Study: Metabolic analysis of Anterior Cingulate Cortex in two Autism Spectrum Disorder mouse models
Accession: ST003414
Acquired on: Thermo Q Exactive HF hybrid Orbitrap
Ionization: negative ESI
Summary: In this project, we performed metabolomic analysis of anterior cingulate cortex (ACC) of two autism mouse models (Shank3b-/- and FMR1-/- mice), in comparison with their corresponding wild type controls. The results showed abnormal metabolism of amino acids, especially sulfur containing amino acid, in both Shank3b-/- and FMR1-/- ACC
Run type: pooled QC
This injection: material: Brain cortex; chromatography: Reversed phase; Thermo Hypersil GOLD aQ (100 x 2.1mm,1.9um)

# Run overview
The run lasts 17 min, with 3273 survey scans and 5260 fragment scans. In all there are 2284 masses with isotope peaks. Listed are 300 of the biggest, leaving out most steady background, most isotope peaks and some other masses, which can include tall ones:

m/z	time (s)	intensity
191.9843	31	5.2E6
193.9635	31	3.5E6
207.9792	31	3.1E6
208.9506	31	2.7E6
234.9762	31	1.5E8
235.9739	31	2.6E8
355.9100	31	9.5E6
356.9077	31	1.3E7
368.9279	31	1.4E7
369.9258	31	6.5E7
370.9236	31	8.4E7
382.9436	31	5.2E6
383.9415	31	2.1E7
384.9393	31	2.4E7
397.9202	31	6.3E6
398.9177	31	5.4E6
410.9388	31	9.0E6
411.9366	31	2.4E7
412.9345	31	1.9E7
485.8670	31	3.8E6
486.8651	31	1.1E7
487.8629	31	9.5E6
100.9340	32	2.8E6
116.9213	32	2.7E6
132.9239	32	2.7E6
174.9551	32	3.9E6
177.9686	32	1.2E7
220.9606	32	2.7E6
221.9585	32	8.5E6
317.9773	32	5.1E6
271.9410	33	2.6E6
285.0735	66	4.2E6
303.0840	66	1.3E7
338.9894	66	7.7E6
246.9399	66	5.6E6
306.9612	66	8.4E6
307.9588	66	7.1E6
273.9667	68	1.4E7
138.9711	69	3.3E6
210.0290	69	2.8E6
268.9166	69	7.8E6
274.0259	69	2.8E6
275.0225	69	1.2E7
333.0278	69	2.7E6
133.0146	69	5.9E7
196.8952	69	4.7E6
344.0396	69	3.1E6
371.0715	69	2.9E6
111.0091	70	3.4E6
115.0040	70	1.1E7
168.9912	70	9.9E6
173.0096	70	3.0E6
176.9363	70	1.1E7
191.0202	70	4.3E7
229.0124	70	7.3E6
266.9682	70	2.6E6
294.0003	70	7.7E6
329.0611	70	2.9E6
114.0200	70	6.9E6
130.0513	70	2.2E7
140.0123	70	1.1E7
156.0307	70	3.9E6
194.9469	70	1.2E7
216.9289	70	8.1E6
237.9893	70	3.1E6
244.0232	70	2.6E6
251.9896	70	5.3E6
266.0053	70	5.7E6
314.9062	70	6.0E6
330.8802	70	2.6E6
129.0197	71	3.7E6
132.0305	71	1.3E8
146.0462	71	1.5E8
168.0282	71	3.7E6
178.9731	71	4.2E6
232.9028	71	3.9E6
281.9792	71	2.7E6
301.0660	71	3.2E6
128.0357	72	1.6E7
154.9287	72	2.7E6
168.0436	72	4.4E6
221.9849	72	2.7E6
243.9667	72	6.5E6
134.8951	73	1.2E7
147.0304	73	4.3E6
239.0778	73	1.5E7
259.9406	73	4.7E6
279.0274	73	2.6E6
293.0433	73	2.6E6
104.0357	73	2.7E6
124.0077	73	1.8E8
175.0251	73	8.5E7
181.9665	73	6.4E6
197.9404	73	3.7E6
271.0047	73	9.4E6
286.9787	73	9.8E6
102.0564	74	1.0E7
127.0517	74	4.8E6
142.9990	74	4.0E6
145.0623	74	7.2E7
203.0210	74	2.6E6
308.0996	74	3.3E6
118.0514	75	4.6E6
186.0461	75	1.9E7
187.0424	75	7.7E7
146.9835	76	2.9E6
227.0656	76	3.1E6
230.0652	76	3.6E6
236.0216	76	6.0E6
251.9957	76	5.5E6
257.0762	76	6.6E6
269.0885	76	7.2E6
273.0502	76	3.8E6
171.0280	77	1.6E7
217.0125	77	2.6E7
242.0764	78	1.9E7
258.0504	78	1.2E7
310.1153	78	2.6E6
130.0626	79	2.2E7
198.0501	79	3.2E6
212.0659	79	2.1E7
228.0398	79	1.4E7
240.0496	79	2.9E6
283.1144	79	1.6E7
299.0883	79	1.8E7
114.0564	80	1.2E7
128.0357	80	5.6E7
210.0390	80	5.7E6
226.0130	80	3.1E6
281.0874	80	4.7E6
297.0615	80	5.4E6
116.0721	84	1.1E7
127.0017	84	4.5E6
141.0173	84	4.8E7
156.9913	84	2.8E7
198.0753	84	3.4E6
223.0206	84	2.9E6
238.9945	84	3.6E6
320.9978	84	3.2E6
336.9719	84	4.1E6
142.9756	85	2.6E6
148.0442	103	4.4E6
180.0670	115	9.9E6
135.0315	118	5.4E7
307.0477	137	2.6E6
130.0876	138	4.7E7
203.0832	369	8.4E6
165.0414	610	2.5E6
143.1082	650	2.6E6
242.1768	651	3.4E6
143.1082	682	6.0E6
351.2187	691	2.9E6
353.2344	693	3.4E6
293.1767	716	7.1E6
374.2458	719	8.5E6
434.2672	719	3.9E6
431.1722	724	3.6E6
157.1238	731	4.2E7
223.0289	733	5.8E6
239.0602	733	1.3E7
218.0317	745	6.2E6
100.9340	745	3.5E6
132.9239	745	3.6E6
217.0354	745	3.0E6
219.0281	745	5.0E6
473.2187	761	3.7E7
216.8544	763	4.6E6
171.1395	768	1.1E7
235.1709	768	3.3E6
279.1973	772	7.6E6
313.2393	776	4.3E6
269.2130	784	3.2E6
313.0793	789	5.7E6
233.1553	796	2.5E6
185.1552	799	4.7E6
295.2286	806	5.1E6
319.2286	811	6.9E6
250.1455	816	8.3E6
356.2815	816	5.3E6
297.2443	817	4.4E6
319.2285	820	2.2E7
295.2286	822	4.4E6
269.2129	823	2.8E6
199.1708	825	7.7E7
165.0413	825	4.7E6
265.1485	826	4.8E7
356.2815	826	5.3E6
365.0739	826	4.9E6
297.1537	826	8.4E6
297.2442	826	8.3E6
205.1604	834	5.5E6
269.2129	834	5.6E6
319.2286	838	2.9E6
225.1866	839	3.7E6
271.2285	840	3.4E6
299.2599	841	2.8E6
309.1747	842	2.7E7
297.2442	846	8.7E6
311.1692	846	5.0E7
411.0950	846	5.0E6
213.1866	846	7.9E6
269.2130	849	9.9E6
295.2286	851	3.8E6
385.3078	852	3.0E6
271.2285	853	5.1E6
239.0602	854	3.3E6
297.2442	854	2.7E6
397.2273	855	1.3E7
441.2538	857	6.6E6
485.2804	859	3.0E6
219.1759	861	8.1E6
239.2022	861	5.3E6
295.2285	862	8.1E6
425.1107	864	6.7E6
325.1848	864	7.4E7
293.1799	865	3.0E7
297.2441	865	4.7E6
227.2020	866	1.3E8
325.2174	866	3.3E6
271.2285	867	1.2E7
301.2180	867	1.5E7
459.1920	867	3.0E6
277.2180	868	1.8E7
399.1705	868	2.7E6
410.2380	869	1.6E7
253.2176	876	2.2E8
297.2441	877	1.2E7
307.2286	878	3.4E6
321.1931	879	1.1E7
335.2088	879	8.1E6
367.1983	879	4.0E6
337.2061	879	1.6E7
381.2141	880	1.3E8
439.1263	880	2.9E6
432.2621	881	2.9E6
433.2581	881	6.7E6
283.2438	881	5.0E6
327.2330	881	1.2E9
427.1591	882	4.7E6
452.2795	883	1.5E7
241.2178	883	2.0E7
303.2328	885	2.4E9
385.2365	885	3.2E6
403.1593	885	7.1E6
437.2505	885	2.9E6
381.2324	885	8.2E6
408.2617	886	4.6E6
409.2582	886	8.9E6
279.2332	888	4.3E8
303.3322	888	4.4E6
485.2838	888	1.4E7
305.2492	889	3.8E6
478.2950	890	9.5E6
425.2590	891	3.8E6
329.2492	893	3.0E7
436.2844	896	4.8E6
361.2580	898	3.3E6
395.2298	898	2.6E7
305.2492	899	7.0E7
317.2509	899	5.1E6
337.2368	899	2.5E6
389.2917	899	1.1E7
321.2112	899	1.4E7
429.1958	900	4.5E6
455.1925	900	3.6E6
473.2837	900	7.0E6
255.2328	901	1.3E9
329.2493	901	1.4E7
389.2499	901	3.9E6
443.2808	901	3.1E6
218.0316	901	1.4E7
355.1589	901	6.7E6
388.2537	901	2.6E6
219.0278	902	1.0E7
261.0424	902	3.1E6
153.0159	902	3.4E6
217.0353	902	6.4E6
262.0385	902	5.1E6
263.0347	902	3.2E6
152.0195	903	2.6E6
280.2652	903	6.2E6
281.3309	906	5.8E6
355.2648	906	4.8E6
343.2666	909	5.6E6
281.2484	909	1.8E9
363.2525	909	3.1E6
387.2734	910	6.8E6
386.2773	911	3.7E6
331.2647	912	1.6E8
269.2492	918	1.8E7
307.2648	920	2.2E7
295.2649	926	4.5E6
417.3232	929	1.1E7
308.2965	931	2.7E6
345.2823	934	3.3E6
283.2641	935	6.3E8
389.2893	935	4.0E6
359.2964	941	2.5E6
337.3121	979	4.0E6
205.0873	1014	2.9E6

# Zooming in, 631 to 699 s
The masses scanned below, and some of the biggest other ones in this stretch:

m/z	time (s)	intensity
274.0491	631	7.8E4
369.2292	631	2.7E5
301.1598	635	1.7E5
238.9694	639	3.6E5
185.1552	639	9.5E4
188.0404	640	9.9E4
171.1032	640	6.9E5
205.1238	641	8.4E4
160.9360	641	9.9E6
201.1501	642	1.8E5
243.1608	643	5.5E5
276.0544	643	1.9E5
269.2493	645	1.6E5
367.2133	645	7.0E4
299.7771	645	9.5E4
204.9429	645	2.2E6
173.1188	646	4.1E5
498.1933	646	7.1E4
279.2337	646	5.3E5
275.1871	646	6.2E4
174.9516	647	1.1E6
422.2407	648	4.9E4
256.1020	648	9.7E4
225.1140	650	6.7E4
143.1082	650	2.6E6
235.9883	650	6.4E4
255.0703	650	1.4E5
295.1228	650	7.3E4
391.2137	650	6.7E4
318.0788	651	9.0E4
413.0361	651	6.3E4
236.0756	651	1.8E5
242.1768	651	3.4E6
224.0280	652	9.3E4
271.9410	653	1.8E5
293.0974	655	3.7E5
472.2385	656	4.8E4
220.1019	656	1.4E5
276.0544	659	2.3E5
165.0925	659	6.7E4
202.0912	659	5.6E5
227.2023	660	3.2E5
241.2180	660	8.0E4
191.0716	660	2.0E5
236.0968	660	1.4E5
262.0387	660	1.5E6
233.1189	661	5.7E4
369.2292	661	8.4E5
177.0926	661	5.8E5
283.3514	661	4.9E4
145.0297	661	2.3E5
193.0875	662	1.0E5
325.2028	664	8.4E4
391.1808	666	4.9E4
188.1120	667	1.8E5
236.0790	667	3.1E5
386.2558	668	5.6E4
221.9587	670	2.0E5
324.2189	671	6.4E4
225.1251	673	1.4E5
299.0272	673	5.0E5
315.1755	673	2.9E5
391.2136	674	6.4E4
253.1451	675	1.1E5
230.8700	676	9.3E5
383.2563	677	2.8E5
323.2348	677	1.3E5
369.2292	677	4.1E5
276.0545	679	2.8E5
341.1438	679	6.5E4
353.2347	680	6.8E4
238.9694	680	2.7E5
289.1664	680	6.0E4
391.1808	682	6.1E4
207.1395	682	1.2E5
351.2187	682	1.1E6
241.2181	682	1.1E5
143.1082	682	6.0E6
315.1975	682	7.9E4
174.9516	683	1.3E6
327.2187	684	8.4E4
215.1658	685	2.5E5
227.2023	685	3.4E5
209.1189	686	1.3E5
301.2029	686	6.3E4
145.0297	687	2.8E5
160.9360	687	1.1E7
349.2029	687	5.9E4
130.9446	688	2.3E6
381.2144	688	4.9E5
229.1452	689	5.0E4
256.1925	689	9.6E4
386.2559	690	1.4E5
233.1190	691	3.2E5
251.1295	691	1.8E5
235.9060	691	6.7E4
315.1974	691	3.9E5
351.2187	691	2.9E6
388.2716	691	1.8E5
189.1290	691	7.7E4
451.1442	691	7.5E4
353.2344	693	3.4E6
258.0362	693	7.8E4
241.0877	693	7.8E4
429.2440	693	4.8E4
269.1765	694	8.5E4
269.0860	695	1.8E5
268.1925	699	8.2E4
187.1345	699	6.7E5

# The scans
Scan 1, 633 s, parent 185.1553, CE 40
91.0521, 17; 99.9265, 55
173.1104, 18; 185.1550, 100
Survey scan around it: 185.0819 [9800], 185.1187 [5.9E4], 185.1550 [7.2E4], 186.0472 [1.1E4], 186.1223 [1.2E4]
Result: Composition C11H21O2-; not identified further.

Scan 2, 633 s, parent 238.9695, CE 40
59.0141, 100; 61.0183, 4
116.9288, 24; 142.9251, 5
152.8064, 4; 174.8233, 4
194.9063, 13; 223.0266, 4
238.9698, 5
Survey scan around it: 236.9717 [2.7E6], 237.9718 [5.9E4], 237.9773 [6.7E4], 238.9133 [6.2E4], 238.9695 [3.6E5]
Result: Tentative formulas, best first: C6H7O6S2- 0.40.

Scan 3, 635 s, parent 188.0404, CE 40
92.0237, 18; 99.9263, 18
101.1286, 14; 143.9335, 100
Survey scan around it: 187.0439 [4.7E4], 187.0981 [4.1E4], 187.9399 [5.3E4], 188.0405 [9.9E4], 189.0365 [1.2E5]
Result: Likely inorganic or metal-containing ion. (p = 0.80)

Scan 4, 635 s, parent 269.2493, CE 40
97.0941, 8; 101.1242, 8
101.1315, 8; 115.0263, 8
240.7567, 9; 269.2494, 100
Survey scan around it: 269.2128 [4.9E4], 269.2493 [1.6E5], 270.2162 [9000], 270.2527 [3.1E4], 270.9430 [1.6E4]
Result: Composition C17H33O2-; not identified further.

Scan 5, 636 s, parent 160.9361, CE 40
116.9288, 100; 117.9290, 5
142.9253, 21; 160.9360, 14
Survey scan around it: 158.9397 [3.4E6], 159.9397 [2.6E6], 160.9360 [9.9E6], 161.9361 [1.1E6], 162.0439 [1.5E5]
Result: Likely inorganic or metal-containing ion. (p = 0.80)

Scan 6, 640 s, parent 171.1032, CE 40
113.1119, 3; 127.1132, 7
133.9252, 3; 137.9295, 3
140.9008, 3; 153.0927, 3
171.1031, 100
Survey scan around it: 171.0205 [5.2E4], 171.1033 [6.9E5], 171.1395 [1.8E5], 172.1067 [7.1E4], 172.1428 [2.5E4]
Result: Composition C9H15O3-; not identified further.

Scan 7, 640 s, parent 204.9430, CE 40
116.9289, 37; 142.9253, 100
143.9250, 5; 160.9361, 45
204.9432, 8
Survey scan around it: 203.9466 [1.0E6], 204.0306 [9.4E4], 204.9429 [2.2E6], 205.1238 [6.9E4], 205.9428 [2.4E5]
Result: Likely inorganic or metal-containing ion. (p = 0.80)

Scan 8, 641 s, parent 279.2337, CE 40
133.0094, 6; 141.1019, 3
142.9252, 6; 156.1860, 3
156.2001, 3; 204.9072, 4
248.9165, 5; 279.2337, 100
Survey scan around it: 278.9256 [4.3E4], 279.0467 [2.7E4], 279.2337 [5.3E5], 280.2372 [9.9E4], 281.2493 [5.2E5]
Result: Composition C18H31O2-; not identified further.

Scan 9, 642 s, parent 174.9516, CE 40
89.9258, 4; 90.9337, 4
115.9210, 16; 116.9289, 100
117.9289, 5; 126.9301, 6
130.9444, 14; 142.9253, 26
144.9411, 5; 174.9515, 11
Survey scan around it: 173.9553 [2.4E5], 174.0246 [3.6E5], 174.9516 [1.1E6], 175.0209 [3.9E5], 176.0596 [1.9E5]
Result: Likely inorganic or metal-containing ion. (p = 0.80)

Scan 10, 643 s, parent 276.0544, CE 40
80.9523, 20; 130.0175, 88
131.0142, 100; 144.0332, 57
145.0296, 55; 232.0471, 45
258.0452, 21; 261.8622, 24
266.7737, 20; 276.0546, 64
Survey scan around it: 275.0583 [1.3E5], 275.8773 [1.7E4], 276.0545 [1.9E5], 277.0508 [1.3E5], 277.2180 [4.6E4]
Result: Tentative formulas, best first: C13H11ClN3O2- 0.40.

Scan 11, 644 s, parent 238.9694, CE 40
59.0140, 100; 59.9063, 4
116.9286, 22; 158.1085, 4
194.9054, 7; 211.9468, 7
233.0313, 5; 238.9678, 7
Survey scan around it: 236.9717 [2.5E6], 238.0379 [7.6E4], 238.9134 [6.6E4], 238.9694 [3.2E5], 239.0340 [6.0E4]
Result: Tentative formulas, best first: C6H7O6S2- 0.29.

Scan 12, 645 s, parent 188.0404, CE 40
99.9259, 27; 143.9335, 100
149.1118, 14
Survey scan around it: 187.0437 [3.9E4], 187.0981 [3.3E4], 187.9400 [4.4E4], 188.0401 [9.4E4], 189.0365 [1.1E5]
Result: Likely inorganic or metal-containing ion. A better scan would help confirm this. (p = 0.78)

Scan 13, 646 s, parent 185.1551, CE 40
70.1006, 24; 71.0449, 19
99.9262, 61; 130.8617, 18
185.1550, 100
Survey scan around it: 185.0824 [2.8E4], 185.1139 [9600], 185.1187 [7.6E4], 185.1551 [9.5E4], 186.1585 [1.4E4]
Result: Ion C11H21O2-, likely [M-H]- of C11H22O2; structure open. The spectrum may be mixed.

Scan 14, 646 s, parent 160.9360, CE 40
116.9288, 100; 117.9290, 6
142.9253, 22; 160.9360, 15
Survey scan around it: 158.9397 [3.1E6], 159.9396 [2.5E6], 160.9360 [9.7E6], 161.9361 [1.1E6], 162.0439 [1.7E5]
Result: Likely inorganic or metal-containing ion. (p = 0.80)

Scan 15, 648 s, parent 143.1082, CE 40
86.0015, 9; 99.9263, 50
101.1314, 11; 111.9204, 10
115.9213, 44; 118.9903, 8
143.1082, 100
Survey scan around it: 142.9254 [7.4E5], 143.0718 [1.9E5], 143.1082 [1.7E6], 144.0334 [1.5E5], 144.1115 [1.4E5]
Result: Best ion formula, uncertain: C8H15O2-.

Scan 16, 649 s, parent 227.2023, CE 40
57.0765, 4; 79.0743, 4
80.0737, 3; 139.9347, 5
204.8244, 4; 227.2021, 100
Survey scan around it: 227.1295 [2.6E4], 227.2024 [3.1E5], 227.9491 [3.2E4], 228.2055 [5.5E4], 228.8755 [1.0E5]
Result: Best ion formula, uncertain: C14H27O2-.

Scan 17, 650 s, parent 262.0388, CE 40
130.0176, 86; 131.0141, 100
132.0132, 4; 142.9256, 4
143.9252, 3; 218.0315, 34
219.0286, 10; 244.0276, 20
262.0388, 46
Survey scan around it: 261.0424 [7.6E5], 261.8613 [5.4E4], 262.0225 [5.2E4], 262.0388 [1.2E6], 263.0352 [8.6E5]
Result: Likely metal adduct ion. (p = 0.60)

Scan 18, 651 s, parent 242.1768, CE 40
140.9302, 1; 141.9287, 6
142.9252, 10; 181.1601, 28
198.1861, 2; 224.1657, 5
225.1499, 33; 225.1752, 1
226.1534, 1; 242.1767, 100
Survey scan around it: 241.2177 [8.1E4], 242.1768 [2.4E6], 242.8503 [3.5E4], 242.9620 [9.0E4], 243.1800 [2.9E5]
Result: Ion C13H24NO3-, likely [M-H]- of C13H25NO3; structure open. (p = 0.97). Likely class: Fatty Acyls.
Peak formulas, by exact mass:
m/z 181.1601 C12H21O- loss of CH3NO2
m/z 198.1861 C12H24NO- loss of CO2
m/z 224.1657 C13H22NO2- loss of H2O
m/z 225.1499 C13H21O3- loss of NH3
m/z 242.1767 precursor
Ranked candidates for C13H25NO3 [M-H]-:
13-amino-13-oxotridecanoic acid, NC(=O)CCCCCCCCCCCC(=O)O (in silico) 0.17
none of these 0.83

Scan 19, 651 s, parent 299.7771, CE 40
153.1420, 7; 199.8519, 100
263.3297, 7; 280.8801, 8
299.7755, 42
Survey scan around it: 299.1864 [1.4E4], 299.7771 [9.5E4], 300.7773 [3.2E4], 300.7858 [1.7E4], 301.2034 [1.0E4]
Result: Likely inorganic or metal-containing ion. (p = 0.65)

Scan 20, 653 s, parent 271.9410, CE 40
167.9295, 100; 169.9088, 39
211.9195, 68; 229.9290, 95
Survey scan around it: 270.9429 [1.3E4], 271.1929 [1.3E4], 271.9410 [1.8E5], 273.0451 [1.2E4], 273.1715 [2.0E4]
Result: Likely inorganic or metal-containing ion. (p = 0.80)

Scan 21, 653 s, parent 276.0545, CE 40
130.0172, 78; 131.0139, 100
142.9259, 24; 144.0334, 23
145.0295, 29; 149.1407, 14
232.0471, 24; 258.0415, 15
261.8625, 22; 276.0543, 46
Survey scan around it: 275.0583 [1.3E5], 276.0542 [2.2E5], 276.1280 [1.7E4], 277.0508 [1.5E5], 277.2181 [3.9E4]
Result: Tentative formulas, best first: C13H11ClN3O2- 0.21.

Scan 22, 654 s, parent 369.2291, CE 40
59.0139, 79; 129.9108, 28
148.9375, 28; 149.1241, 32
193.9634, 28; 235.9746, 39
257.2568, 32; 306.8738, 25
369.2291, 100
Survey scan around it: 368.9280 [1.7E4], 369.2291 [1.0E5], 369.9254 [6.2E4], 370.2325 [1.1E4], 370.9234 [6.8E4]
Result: Best ion formula, uncertain: C20H33O6-. Some main peaks are unassigned, so the spectrum may be mixed.

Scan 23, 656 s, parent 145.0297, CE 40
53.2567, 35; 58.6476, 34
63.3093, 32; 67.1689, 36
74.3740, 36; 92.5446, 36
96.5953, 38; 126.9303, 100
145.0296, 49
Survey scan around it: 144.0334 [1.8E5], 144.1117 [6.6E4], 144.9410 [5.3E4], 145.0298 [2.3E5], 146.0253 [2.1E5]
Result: Composition C9H5O2-; not identified further. A better scan would help confirm this. Some main peaks are unassigned, so the spectrum may be mixed.

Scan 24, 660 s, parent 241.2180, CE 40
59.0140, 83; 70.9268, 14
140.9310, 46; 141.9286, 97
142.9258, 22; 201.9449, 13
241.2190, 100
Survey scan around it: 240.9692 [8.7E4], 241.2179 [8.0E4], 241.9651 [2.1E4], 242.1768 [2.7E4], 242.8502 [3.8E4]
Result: Ion C15H29O2-, likely [M-H]- of C15H30O2; structure open. Some main peaks are unassigned, so the spectrum may be mixed. The spectrum may be mixed.

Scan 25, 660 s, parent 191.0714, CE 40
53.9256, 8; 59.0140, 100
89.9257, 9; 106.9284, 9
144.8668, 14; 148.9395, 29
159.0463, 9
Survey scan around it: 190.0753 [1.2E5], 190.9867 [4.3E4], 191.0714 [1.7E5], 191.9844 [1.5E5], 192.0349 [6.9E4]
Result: Tentative formulas, best first: C11H11O3- 0.53. The first would be C11H12O3 as [M-H]-. Under C11H11O3-: assigned ions: 159.0463 C10H7O2-, 59.0140 C2H3O2-.

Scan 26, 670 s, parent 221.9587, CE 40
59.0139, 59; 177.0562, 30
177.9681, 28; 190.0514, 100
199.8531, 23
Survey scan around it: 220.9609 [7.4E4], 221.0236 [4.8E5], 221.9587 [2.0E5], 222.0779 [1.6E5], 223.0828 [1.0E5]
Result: Not annotated. The spectrum may be mixed.

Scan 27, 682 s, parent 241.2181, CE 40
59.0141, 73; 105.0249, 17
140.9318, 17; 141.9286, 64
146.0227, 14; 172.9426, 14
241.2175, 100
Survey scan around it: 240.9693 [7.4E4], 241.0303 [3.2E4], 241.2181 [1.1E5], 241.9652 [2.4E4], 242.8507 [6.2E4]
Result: Ion C15H29O2-, likely [M-H]- of C15H30O2; structure open. The spectrum may be mixed.

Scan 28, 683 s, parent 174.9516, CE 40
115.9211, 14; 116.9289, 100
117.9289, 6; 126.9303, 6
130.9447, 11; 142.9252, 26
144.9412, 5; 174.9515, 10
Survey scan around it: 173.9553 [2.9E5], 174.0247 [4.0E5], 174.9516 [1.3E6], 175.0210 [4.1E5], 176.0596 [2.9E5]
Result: Likely inorganic or metal-containing ion. (p = 0.80)

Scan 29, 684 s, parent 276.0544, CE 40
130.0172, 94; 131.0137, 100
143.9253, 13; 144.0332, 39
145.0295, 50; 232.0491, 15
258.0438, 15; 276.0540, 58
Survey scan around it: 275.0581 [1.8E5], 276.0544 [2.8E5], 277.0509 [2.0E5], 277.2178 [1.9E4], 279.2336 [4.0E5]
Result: Precursor loses H2O to 258.0438. Tentative formulas, best first: C13H11ClN3O2- 0.46.

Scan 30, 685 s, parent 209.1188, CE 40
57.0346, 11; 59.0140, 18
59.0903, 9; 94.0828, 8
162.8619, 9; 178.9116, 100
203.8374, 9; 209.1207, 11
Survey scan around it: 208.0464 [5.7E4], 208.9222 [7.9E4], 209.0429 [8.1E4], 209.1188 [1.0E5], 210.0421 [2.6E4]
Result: Best ion formula, uncertain: C12H17O3-. Some main peaks are unassigned, so the spectrum may be mixed. The spectrum may be mixed.

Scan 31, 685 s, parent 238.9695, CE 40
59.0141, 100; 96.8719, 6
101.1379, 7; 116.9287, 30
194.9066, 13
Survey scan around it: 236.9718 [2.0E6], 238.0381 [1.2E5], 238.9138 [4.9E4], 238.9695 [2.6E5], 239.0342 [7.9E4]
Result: Tentative formulas, best first: C9H4ClN2O2S- 0.20; C6H7O6S2- 0.09.

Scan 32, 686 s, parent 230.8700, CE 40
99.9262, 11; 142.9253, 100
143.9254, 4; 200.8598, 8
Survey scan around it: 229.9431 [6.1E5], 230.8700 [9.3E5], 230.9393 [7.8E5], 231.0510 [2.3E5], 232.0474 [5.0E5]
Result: Likely inorganic or metal-containing ion. (p = 0.80) The spectrum may be mixed.

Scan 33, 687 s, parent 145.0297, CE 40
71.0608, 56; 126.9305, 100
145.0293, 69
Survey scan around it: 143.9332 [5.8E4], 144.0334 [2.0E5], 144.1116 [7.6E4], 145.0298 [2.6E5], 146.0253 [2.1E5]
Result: Composition C9H5O2-; not identified further. A better scan would help confirm this.

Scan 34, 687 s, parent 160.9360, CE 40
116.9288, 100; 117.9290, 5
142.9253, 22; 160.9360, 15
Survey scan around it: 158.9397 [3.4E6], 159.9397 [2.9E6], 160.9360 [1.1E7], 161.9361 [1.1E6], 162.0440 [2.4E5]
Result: Likely inorganic or metal-containing ion. (p = 0.80)

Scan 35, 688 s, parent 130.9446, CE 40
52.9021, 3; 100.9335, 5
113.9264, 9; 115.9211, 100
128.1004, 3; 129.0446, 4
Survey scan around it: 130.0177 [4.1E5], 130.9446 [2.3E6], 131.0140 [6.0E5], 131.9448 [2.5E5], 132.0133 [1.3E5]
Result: Likely inorganic or metal-containing ion. (p = 0.80)

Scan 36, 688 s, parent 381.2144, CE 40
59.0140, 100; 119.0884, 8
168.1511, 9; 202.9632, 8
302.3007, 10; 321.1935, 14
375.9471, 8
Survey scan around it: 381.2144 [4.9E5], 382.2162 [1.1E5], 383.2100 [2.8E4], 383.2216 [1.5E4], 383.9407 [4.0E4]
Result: Best ion formula, uncertain: C17H33O9-. A better scan would help confirm this. (p = 0.82).
Peak formulas, by exact mass:
m/z 59.0140 C2H3O2-
m/z 321.1935 C15H29O7- loss of C2H4O2

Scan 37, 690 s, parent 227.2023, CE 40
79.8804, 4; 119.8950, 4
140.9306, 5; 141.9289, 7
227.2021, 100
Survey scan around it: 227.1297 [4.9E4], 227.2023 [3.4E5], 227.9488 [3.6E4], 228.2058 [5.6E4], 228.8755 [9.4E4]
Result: Best ion formula, uncertain: C14H27O2-.

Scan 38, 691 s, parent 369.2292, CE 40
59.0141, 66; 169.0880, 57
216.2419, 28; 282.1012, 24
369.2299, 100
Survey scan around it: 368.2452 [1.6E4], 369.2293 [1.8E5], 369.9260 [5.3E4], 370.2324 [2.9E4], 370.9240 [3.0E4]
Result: Composition C20H33O6-; not identified further. (p = 0.94).
Peak formulas, by exact mass:
m/z 59.0141 C2H3O2-
m/z 169.0880 C9H13O3-
m/z 369.2299 precursor

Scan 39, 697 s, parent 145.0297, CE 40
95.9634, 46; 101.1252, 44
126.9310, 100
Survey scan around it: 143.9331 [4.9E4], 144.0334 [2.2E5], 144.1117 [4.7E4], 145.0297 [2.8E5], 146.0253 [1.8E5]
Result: Composition C9H5O2-; not identified further. Some main peaks are unassigned, so the spectrum may be mixed.

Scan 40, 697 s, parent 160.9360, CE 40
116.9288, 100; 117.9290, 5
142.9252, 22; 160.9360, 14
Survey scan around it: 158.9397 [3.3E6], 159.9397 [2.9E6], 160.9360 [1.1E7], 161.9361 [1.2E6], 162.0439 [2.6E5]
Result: Likely inorganic or metal-containing ion. (p = 0.80)

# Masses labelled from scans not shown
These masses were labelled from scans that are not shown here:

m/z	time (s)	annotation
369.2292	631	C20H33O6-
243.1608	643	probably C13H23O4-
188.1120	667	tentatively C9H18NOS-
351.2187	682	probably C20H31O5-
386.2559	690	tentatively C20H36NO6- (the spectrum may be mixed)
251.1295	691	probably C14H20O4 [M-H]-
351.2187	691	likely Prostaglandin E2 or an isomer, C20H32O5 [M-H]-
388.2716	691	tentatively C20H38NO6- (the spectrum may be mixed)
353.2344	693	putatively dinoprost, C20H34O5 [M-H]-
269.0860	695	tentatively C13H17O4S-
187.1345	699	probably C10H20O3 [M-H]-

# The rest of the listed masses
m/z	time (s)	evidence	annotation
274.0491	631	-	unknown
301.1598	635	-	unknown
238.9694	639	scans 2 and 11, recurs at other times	unknown (perhaps background, or a peak's tail)
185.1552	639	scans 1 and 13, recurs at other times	probably C11H22O2 [M-H]- (the spectrum may be mixed) (perhaps background, or a peak's tail)
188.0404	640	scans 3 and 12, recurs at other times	probably an inorganic or metal-containing ion (perhaps background, or a peak's tail)
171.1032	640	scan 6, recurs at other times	probably C9H15O3- (perhaps background, or a peak's tail)
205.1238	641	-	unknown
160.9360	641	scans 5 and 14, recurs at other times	probably an inorganic or metal-containing ion (perhaps background, or a peak's tail)
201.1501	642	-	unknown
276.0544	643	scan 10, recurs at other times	unknown (perhaps background, or a peak's tail)
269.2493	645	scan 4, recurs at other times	probably C17H33O2- (perhaps background, or a peak's tail)
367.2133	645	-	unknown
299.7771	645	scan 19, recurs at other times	probably an inorganic or metal-containing ion (perhaps background, or a peak's tail)
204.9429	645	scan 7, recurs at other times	probably an inorganic or metal-containing ion (perhaps background, or a peak's tail)
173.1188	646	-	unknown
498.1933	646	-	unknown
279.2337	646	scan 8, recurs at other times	probably C18H31O2- (perhaps background, or a peak's tail)
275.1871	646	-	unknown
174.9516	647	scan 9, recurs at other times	probably an inorganic or metal-containing ion (perhaps background, or a peak's tail)
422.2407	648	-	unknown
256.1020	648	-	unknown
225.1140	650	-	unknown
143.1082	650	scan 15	tentatively C8H15O2-
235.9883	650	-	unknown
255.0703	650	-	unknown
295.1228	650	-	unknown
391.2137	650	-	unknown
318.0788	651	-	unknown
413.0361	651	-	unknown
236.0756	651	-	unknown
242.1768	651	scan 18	probably C13H25NO3 [M-H]-
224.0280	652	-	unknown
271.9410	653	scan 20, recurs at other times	probably an inorganic or metal-containing ion (perhaps background, or a peak's tail)
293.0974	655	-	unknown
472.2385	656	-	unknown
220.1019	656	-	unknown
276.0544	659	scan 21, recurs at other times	unknown (perhaps background, or a peak's tail)
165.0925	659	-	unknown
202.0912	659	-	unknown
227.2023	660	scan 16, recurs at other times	tentatively C14H27O2- (perhaps background, or a peak's tail)
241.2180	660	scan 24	probably C15H30O2 [M-H]- (the spectrum may be mixed)
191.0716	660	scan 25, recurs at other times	unknown (perhaps background, or a peak's tail)
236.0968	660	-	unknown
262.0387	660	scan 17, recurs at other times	probably a metal adduct ion (perhaps background, or a peak's tail)
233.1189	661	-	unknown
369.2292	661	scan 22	tentatively C20H33O6- (the spectrum may be mixed)
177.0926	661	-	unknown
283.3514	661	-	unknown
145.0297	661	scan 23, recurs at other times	probably C9H5O2- (the spectrum may be mixed) (perhaps background, or a peak's tail)
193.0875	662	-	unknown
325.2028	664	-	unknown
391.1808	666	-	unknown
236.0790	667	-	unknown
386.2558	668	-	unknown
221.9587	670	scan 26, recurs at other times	unknown (perhaps background, or a peak's tail)
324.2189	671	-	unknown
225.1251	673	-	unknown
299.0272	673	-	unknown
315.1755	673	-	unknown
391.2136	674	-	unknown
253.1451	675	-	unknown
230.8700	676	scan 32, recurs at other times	probably an inorganic or metal-containing ion (perhaps background, or a peak's tail)
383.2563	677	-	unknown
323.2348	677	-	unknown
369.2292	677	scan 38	C20H33O6-
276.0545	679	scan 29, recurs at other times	unknown (perhaps background, or a peak's tail)
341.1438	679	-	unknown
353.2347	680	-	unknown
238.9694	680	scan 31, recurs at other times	unknown (perhaps background, or a peak's tail)
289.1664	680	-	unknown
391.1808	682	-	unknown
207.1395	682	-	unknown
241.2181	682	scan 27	probably C15H30O2 [M-H]- (the spectrum may be mixed)
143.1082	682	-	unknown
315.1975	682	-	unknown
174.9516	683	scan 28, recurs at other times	probably an inorganic or metal-containing ion (perhaps background, or a peak's tail)
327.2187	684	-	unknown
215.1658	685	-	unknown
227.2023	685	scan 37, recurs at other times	tentatively C14H27O2- (perhaps background, or a peak's tail)
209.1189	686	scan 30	tentatively C12H17O3- (the spectrum may be mixed)
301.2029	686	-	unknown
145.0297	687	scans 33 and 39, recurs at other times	probably C9H5O2- (perhaps background, or a peak's tail)
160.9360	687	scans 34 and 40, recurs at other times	probably an inorganic or metal-containing ion (perhaps background, or a peak's tail)
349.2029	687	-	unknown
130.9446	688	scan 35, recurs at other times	probably an inorganic or metal-containing ion (perhaps background, or a peak's tail)
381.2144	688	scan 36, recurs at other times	tentatively C17H33O9- (perhaps background, or a peak's tail)
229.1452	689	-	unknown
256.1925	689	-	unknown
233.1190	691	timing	probably [M-H-H2O]- of the molecule that gives 251.1295 (C14H20O4)
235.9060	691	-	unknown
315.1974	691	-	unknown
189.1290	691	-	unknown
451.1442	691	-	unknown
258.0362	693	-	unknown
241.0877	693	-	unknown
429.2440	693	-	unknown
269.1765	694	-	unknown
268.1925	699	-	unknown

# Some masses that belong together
- At 691 s, 2 masses probably come from one molecule, C14H20O4: 251.1295 [M-H]- and 233.1190 [M-H-H2O]-.